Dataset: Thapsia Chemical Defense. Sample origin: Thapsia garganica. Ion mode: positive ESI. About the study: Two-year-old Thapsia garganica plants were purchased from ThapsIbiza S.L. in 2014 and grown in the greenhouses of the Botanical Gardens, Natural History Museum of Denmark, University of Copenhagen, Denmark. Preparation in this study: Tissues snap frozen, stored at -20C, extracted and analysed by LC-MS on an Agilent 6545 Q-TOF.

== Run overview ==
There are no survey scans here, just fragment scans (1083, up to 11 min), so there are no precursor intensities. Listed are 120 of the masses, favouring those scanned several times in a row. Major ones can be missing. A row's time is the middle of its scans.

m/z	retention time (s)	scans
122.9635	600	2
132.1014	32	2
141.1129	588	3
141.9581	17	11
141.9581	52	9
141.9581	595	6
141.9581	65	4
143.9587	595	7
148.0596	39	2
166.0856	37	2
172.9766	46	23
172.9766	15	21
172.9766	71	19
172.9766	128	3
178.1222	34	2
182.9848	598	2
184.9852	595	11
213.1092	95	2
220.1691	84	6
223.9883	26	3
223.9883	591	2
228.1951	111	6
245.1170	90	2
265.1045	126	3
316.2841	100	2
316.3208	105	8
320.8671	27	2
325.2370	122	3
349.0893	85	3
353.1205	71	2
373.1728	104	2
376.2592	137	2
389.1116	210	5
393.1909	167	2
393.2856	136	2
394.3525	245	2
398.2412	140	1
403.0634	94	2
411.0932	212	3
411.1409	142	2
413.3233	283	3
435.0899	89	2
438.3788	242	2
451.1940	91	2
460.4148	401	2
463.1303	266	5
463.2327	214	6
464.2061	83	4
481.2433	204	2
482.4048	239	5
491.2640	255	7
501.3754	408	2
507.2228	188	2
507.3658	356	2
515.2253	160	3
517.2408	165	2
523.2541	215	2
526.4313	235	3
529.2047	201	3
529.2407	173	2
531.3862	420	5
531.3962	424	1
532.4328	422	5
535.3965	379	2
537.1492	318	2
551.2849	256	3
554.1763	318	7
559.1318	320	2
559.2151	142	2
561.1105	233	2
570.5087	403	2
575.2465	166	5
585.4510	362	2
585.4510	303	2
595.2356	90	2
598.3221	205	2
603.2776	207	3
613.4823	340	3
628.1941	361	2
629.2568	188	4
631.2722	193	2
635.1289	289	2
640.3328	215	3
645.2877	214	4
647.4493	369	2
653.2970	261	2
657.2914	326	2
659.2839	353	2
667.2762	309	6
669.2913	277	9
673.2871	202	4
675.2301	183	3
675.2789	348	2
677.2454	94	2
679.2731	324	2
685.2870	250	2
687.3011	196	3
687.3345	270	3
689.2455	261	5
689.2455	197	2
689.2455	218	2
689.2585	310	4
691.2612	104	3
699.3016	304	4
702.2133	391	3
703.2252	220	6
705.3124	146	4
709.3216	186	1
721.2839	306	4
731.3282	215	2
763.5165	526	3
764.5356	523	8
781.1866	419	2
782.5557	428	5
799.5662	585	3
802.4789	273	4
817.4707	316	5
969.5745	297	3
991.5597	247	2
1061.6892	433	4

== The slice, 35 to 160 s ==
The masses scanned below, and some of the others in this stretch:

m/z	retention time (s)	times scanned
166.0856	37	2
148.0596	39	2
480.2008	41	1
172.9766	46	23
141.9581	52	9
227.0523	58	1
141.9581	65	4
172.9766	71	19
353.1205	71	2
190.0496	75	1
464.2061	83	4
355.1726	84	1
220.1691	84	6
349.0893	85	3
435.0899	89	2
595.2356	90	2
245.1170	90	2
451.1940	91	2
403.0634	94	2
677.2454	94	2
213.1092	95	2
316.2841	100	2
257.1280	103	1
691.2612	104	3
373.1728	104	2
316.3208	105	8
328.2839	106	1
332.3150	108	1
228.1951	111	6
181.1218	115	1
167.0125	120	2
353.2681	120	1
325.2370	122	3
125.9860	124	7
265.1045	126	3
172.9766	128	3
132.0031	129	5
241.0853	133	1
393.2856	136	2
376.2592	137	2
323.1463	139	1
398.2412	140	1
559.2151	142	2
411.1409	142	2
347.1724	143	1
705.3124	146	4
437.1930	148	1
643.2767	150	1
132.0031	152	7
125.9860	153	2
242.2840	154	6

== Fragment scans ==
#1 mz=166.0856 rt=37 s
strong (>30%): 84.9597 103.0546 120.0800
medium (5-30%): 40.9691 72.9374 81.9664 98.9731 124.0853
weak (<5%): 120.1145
Likely Phenylalanine, NC(Cc1ccccc1)C(=O)O (C9H11NO2, [M+H]+). This scan alone may not settle the call.
Peak assignments: 120.0800 C8H10N+ phenylalanine immonium; 103.0546 C8H7+ (CH5NO2 lost)
Ranked candidates for C9H11NO2 [M+H]+: Phenylalanine, NC(Cc1ccccc1)C(=O)O 73%; something else 27%

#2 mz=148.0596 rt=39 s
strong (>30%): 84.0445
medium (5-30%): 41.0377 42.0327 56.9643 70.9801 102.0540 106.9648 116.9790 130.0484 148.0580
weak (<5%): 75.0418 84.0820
Likely glutamic acid, NC(CCC(=O)O)C(=O)O (C5H9NO4, [M+H]+). Class: Carboxylic acids and derivatives.
Peak assignments: 130.0484 C5H8NO3+ (H2O lost); 102.0540 C4H8NO2+ (CH2O2 lost); 84.0445 C4H6NO+ (CH2O2 + H2O lost); 42.0327 C2H4N+ (C3H6O4 lost); 41.0377 C3H5+ (C2H5NO4 lost)
Ranked candidates for C5H9NO4 [M+H]+: glutamic acid, NC(CCC(=O)O)C(=O)O 89%; something else 11%

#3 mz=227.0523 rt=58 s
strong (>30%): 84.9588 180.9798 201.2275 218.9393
Ion formula probably C8H12NaO6+. This scan alone may not settle the call. Much of the strong signal is not assigned to this ion.

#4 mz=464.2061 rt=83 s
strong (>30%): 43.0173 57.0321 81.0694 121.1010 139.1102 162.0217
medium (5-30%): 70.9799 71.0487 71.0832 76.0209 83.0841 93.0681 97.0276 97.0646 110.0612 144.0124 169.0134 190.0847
Ion formula probably C19H34N3O8S+.
Peak assignments: 190.0847 C11H12NO2+; 169.0134 C7H5O5+; 162.0217 C5H8NO3S+; 121.1010 C9H13+; 97.0646 C6H9O+; 97.0276 C5H5O2+; 83.0841 C6H11+; 81.0694 C6H9+; 76.0209 C2H6NS+; 71.0487 C4H7O+; 43.0173 C2H3O+
Ranked candidates for C19H33N3O8S [M+H]+: GSHNA, CCCCCC1OC(O)CC1SCC(NC(=O)CCC(N)C(=O)O)C(=O)NCC(=O)O 48%; something else 52%

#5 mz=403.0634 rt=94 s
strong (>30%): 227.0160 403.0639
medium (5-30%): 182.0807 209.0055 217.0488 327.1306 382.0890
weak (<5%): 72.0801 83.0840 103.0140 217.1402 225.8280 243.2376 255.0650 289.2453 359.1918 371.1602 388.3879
Fragments with one fitting formula: 72.0801 C4H10N+. Tentative formulas, best first: C15H19N2O7S2+, score 0.09. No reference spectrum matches.

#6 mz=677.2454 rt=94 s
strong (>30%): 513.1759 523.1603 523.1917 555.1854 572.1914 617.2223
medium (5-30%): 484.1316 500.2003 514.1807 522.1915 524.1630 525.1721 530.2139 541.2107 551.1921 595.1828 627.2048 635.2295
Mass differences fit C2H4O2 to 617.2223. Tentative formulas, best first: C33H41O15+, score 0.36. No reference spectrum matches.

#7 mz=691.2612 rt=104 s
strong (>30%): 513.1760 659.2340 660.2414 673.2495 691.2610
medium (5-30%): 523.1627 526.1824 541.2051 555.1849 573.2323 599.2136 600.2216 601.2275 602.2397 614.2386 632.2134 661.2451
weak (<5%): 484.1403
Mass differences fit H2O to 673.2495, CH4O to 659.2340. Tentative formulas, best first: C35H39N4O11+, score 0.19. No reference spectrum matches.

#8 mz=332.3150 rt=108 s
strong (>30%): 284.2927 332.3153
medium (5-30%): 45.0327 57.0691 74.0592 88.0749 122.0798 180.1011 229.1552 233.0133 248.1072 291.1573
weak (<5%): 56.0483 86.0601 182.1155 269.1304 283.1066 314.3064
Ion formula probably C19H42NO3+.
Peak assignments: 332.3153 C19H42NO3+ precursor; 314.3064 C19H40NO2+ (H2O lost); 284.2927 C18H38NO+ (CH4O2 lost); 122.0798 C4H12NO3+; 88.0749 C4H10NO+; 86.0601 C4H8NO+; 74.0592 C3H8NO+; 57.0691 C4H9+; 56.0483 C3H6N+; 45.0327 C2H5O+

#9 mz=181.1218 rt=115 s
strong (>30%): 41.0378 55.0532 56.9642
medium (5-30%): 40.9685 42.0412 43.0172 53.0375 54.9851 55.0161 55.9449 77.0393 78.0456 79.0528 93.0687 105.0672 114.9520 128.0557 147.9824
Ion C11H17O2+, likely [M+H]+ of C11H16O2; structure open. Much of the strong signal is not assigned to this ion.

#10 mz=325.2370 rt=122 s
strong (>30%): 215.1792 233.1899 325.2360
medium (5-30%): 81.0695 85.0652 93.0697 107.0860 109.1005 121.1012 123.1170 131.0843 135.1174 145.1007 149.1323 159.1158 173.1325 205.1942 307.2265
Probably MG 16:3, C19H32O4, as [M+H]+.
Peak assignments: 325.2360 C19H33O4+ precursor; 307.2265 C19H31O3+ (H2O lost); 233.1899 C16H25O+ (C3H8O3 lost); 215.1792 C16H23+; 205.1942 C15H25+ (C4H8O4 lost); 173.1325 C13H17+; 159.1158 C12H15+; 149.1323 C11H17+ (C8H16O4 lost); 145.1007 C11H13+; 135.1174 C10H15+ (C9H18O4 lost); 131.0843 C10H11+; 123.1170 C9H15+; 121.1012 C9H13+; 109.1005 C8H13+; 107.0860 C8H11+; 93.0697 C7H9+; 85.0652 C5H9O+; 81.0695 C6H9+

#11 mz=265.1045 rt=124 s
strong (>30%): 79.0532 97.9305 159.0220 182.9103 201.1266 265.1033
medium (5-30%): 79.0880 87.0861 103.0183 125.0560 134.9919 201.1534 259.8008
Ion formula probably C12H18NaO5+. This scan alone may not settle the call.

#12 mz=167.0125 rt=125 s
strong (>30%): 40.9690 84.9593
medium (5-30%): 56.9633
Likely inorganic or metal-containing ion.

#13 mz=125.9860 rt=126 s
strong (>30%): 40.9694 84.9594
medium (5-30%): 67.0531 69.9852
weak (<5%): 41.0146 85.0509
Likely inorganic or metal-containing ion. This scan alone may not settle the call.

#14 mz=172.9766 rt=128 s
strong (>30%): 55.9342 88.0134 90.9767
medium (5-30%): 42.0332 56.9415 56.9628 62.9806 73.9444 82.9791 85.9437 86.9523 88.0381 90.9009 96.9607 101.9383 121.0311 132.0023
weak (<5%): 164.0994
Likely inorganic or metal-containing ion.

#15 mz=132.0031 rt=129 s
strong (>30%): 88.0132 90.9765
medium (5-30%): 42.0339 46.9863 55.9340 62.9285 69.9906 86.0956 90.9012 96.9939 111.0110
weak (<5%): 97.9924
Probably not a sample metabolite as such: salt cluster ion, C3H4NO2Na2+. This scan alone may not settle the call.

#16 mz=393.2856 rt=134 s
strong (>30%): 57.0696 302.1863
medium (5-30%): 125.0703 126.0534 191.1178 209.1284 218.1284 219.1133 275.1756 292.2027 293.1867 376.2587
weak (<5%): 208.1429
Likely CC(C)(C)C(=O)Nc1cc(NC(=O)C(C)(C)C)cc(NC(=O)C(C)(C)C)c1 (C21H33N3O3, [M+NH4]+).
Peak assignments: 376.2587 C21H34N3O3+ (NH3 lost); 302.1863 C19H26O3+•; 293.1867 C16H25N2O3+ (C5H12N2 lost); 275.1756 C16H23N2O2+ (piece *c1cc(NC(=O)C(C)(C)C)cc(NC(=O)C(C)(C)C)c1); 219.1133 C12H15N2O2+ (C9H22N2O lost); 218.1284 C12H16N3O+ (C9H21NO2 lost); 209.1284 C11H17N2O2+ (C10H20N2O lost); 208.1429 C11H18N3O+ (C10H19NO2 lost); 191.1178 C11H15N2O+; 125.0703 C6H9N2O+; 57.0696 C4H9+ (piece *C(C)(C)C)
Ranked candidates for C21H33N3O3 [M+NH4]+: CC(C)(C)C(=O)Nc1cc(NC(=O)C(C)(C)C)cc(NC(=O)C(C)(C)C)c1 71%; CC(C)(C)C(=O)Nc1cccc(NC(=O)C(C)(C)C)c1NC(=O)C(C)(C)C 4%; something else 25%

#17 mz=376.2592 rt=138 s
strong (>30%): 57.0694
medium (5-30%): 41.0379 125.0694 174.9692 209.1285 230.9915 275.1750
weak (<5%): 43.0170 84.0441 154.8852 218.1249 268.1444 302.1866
Appears at about the same time as scan 16, and the two masses fit one molecule, C21H33N3O3, as [M+NH4]+ there and [M+H]+ here. [M+H]+ of C21H33N3O3; best candidate, uncertain: CC(C)(C)C(=O)Nc1cc(NC(=O)C(C)(C)C)cc(NC(=O)C(C)(C)C)c1.
Peak assignments: 302.1866 C17H24N3O2+ (C4H10O lost); 275.1750 C16H23N2O2+ (C5H11NO lost); 209.1285 C11H17N2O2+ (C10H17NO lost); 125.0694 C6H9N2O+; 57.0694 C4H9+; 41.0379 C3H5+
Ranked candidates for C21H33N3O3 [M+H]+: CC(C)(C)C(=O)Nc1cc(NC(=O)C(C)(C)C)cc(NC(=O)C(C)(C)C)c1 63%; CC(C)CC(=O)Nc1cc(NC(=O)C(C)(C)C)cc(NC(=O)C(C)(C)C)c1 7%; CC(C)(C)C(=O)Nc1cccc(NC(=O)C(C)(C)C)c1NC(=O)C(C)(C)C 3%; CC(C)(C)C(=O)Nc1ccc(NC(=O)C(C)(C)C)c(NC(=O)C(C)(C)C)c1 3%; something else 24%

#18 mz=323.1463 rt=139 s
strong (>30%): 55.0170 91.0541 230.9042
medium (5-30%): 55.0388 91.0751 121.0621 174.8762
[M+Na]+ of C15H24O6; best candidate, uncertain: 2-[2-(2-prop-2-enoyloxypropoxy)propoxy]propyl prop-2-enoate, C=CC(=O)OCC(C)OCC(C)OCC(C)OC(=O)C=C.
Peak assignments: 121.0621 C6H10NaO+; 91.0751 C4H11O2+; 91.0541 C7H7+; 55.0170 C3H3O+
Ranked candidates for C15H24O6 [M+Na]+: 2-[2-(2-prop-2-enoyloxypropoxy)propoxy]propyl prop-2-enoate, C=CC(=O)OCC(C)OCC(C)OCC(C)OC(=O)C=C 62%; something else 38%

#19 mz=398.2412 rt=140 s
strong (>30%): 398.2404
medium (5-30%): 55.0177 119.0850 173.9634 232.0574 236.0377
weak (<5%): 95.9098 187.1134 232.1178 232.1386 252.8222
Comes out with scan 16, and the two masses fit one molecule, C21H33N3O3, as [M+NH4]+ there and [M+Na]+ here. That would make the ion C21H33N3NaO3+.

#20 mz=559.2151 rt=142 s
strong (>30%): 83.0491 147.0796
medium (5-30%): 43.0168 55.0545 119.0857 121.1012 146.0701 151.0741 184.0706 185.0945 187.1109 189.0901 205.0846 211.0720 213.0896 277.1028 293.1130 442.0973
Ion C27H36NaO11+, likely [M+Na]+ of C27H36O11; structure open. Class: Carboxylic acids and derivatives. This scan alone may not settle the call.
Peak assignments: 293.1130 C17H18NaO3+; 277.1028 C13H18NaO5+; 211.0720 C12H12NaO2+; 205.0846 C12H13O3+; 189.0901 C12H13O2+; 187.1109 C13H15O+; 151.0741 C9H11O2+; 147.0796 C10H11O+; 121.1012 C9H13+; 119.0857 C9H11+; 83.0491 C5H7O+; 55.0545 C4H7+; 43.0168 C2H3O+

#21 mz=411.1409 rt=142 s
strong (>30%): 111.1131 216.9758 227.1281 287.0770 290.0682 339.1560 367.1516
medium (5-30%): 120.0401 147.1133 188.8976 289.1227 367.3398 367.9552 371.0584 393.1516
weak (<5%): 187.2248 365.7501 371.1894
Ion formula probably C21H24NaO7+.
Peak assignments: 367.1516 C20H24NaO5+ (CO2 lost); 289.1227 C20H17O2+; 227.1281 C12H19O4+ (C9H5NaO3 lost)

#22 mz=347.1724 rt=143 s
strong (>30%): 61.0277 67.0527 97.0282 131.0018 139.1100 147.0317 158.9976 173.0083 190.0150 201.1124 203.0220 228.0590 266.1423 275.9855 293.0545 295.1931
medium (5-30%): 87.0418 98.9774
Mass differences fit C6H10O4 to 201.1124. Fragments with one fitting formula: 61.0277 C2H5O2+. Formula: undetermined. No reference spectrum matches.

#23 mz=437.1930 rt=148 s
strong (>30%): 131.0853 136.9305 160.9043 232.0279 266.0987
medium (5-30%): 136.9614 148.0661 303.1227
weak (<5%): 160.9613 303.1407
Ion formula probably C24H30NaO6+. This scan alone may not settle the call. Much of the strong signal is not assigned to this ion.

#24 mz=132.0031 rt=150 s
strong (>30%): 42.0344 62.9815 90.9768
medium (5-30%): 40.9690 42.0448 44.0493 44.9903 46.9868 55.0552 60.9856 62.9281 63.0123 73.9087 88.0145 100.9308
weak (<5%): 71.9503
Likely inorganic or metal-containing ion.

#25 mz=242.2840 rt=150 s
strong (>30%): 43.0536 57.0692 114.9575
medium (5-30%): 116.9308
Composition C16H36N+; not identified further.
Peak assignments: 57.0692 C4H9+ (C12H27N lost); 43.0536 C3H7+ (C13H29N lost)

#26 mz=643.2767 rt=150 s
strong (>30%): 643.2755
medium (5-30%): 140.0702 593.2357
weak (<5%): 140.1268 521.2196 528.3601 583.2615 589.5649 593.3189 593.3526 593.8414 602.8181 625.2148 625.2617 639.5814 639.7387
Ion formula probably C35H39N4O8+. Class: Tetrapyrroles and derivatives.
Peak assignments: 643.2755 C35H39N4O8+ precursor; 625.2617 C35H37N4O7+ (H2O lost); 593.2357 C34H33N4O6+; 521.2196 C31H29N4O4+ (C4H10O4 lost); 140.0702 C7H10NO2+
Ranked candidates for C35H38N4O8 [M+H]+: Ep-PxB-6, C=CC1=C(C)C(=Cc2[nH]c(C3c4[nH]c(Cc5[nH]c(C=O)c(C)c5CCO)c(C)c4C(=O)C3C(=O)OC)c(CCC(=O)O)c2C)NC1=O 10%; C=CC1=C(C)C(=CC2=NC(=C3c4[nH]c(Cc5[nH]c(C=O)c(C=O)c5CC)c(C)c4C(O)C3C(=O)OC)C(CCC(=O)O)C2C)NC1=O (in silico) 4%; something else 86%

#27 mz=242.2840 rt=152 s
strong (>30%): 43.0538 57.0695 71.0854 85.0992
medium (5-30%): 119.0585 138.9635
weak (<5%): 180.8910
Composition C16H36N+; not identified further.
Peak assignments: 71.0854 C5H11+ (C11H25N lost); 57.0695 C4H9+ (C12H27N lost); 43.0538 C3H7+ (C13H29N lost)

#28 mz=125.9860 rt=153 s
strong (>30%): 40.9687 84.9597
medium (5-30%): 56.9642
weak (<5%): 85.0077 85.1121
Likely inorganic or metal-containing ion.

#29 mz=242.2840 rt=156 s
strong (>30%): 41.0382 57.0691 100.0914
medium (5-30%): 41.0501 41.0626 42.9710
Composition C16H36N+; not identified further. Class: Organonitrogen compounds.
Peak assignments: 57.0691 C4H9+ (C12H27N lost); 41.0382 C3H5+

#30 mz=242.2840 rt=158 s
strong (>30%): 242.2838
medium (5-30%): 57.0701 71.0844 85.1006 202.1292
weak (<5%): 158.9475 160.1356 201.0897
Composition C16H36N+; not identified further.
Peak assignments: 242.2838 C16H36N+ precursor; 85.1006 C6H13+ (C10H23N lost); 71.0844 C5H11+ (C11H25N lost); 57.0701 C4H9+ (C12H27N lost)

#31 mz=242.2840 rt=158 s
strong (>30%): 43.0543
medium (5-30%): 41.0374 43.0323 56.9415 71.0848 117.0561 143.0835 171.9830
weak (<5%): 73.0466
Composition C16H36N+; not identified further. Class: Organonitrogen compounds.
Peak assignments: 71.0848 C5H11+ (C11H25N lost); 43.0543 C3H7+ (C13H29N lost); 41.0374 C3H5+

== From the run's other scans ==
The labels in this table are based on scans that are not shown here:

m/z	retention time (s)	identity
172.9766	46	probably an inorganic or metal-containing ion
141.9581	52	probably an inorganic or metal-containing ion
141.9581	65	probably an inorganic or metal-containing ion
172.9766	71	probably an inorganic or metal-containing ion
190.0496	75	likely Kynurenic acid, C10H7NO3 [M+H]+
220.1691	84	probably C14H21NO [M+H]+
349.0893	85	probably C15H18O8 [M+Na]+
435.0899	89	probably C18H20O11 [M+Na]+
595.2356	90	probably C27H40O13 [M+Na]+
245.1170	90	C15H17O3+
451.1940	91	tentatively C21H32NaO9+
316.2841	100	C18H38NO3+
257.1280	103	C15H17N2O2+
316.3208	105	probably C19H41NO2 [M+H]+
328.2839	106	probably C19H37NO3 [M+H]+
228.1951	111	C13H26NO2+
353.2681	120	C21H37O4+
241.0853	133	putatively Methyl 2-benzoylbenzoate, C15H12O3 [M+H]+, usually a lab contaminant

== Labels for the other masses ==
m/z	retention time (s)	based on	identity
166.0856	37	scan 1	likely Phenylalanine, C9H11NO2 [M+H]+
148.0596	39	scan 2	likely glutamic acid, C5H9NO4 [M+H]+
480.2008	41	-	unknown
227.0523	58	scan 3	tentatively C8H12NaO6+ (the spectrum may be mixed)
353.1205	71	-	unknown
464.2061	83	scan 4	tentatively C19H34N3O8S+
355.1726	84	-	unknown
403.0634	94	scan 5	unknown
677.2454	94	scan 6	unknown
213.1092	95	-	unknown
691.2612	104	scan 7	unknown
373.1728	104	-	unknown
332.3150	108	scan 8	tentatively C19H42NO3+
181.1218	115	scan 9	probably C11H16O2 [M+H]+ (the spectrum may be mixed)
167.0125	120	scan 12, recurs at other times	probably an inorganic or metal-containing ion (perhaps background, or a peak's tail)
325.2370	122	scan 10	likely MG 16:3, C19H32O4 [M+H]+
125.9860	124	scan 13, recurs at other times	probably an inorganic or metal-containing ion (perhaps background, or a peak's tail)
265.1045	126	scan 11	tentatively C12H18NaO5+
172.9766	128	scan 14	probably an inorganic or metal-containing ion
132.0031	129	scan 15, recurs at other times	probably a salt cluster ion (perhaps background, or a peak's tail)
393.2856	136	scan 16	likely CC(C)(C)C(=O)Nc1cc(NC(=O)C(C)(C)C)cc(NC(=O)C(C)(C)C)c1, C21H33N3O3 [M+NH4]+, usually a lab contaminant
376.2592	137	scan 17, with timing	probably [M+H]+ of the molecule that gives 393.2856 (C21H33N3O3), usually a lab contaminant
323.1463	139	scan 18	tentatively 2-[2-(2-prop-2-enoyloxypropoxy)propoxy]propyl prop-2-enoate, C15H24O6 [M+Na]+, usually a lab contaminant
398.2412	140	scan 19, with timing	probably [M+Na]+ of the molecule that gives 393.2856 (C21H33N3O3), usually a lab contaminant
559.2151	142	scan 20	probably C27H36O11 [M+Na]+
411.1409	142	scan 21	tentatively C21H24NaO7+
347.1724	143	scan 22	unknown
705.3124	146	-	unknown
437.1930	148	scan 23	tentatively C24H30NaO6+ (the spectrum may be mixed)
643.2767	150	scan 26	tentatively C35H39N4O8+
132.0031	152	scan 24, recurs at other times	probably an inorganic or metal-containing ion (perhaps background, or a peak's tail)
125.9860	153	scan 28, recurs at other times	probably an inorganic or metal-containing ion (perhaps background, or a peak's tail)
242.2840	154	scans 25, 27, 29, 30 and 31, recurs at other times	C16H36N+ (perhaps background, or a peak's tail)

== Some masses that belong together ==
- At 136 s, 3 masses probably come from one molecule, likely CC(C)(C)C(=O)Nc1cc(NC(=O)C(C)(C)C)cc(NC(=O)C(C)(C)C)c1 (C21H33N3O3), usually a lab contaminant: 393.2856 [M+NH4]+, 376.2592 [M+H]+ and 398.2412 [M+Na]+.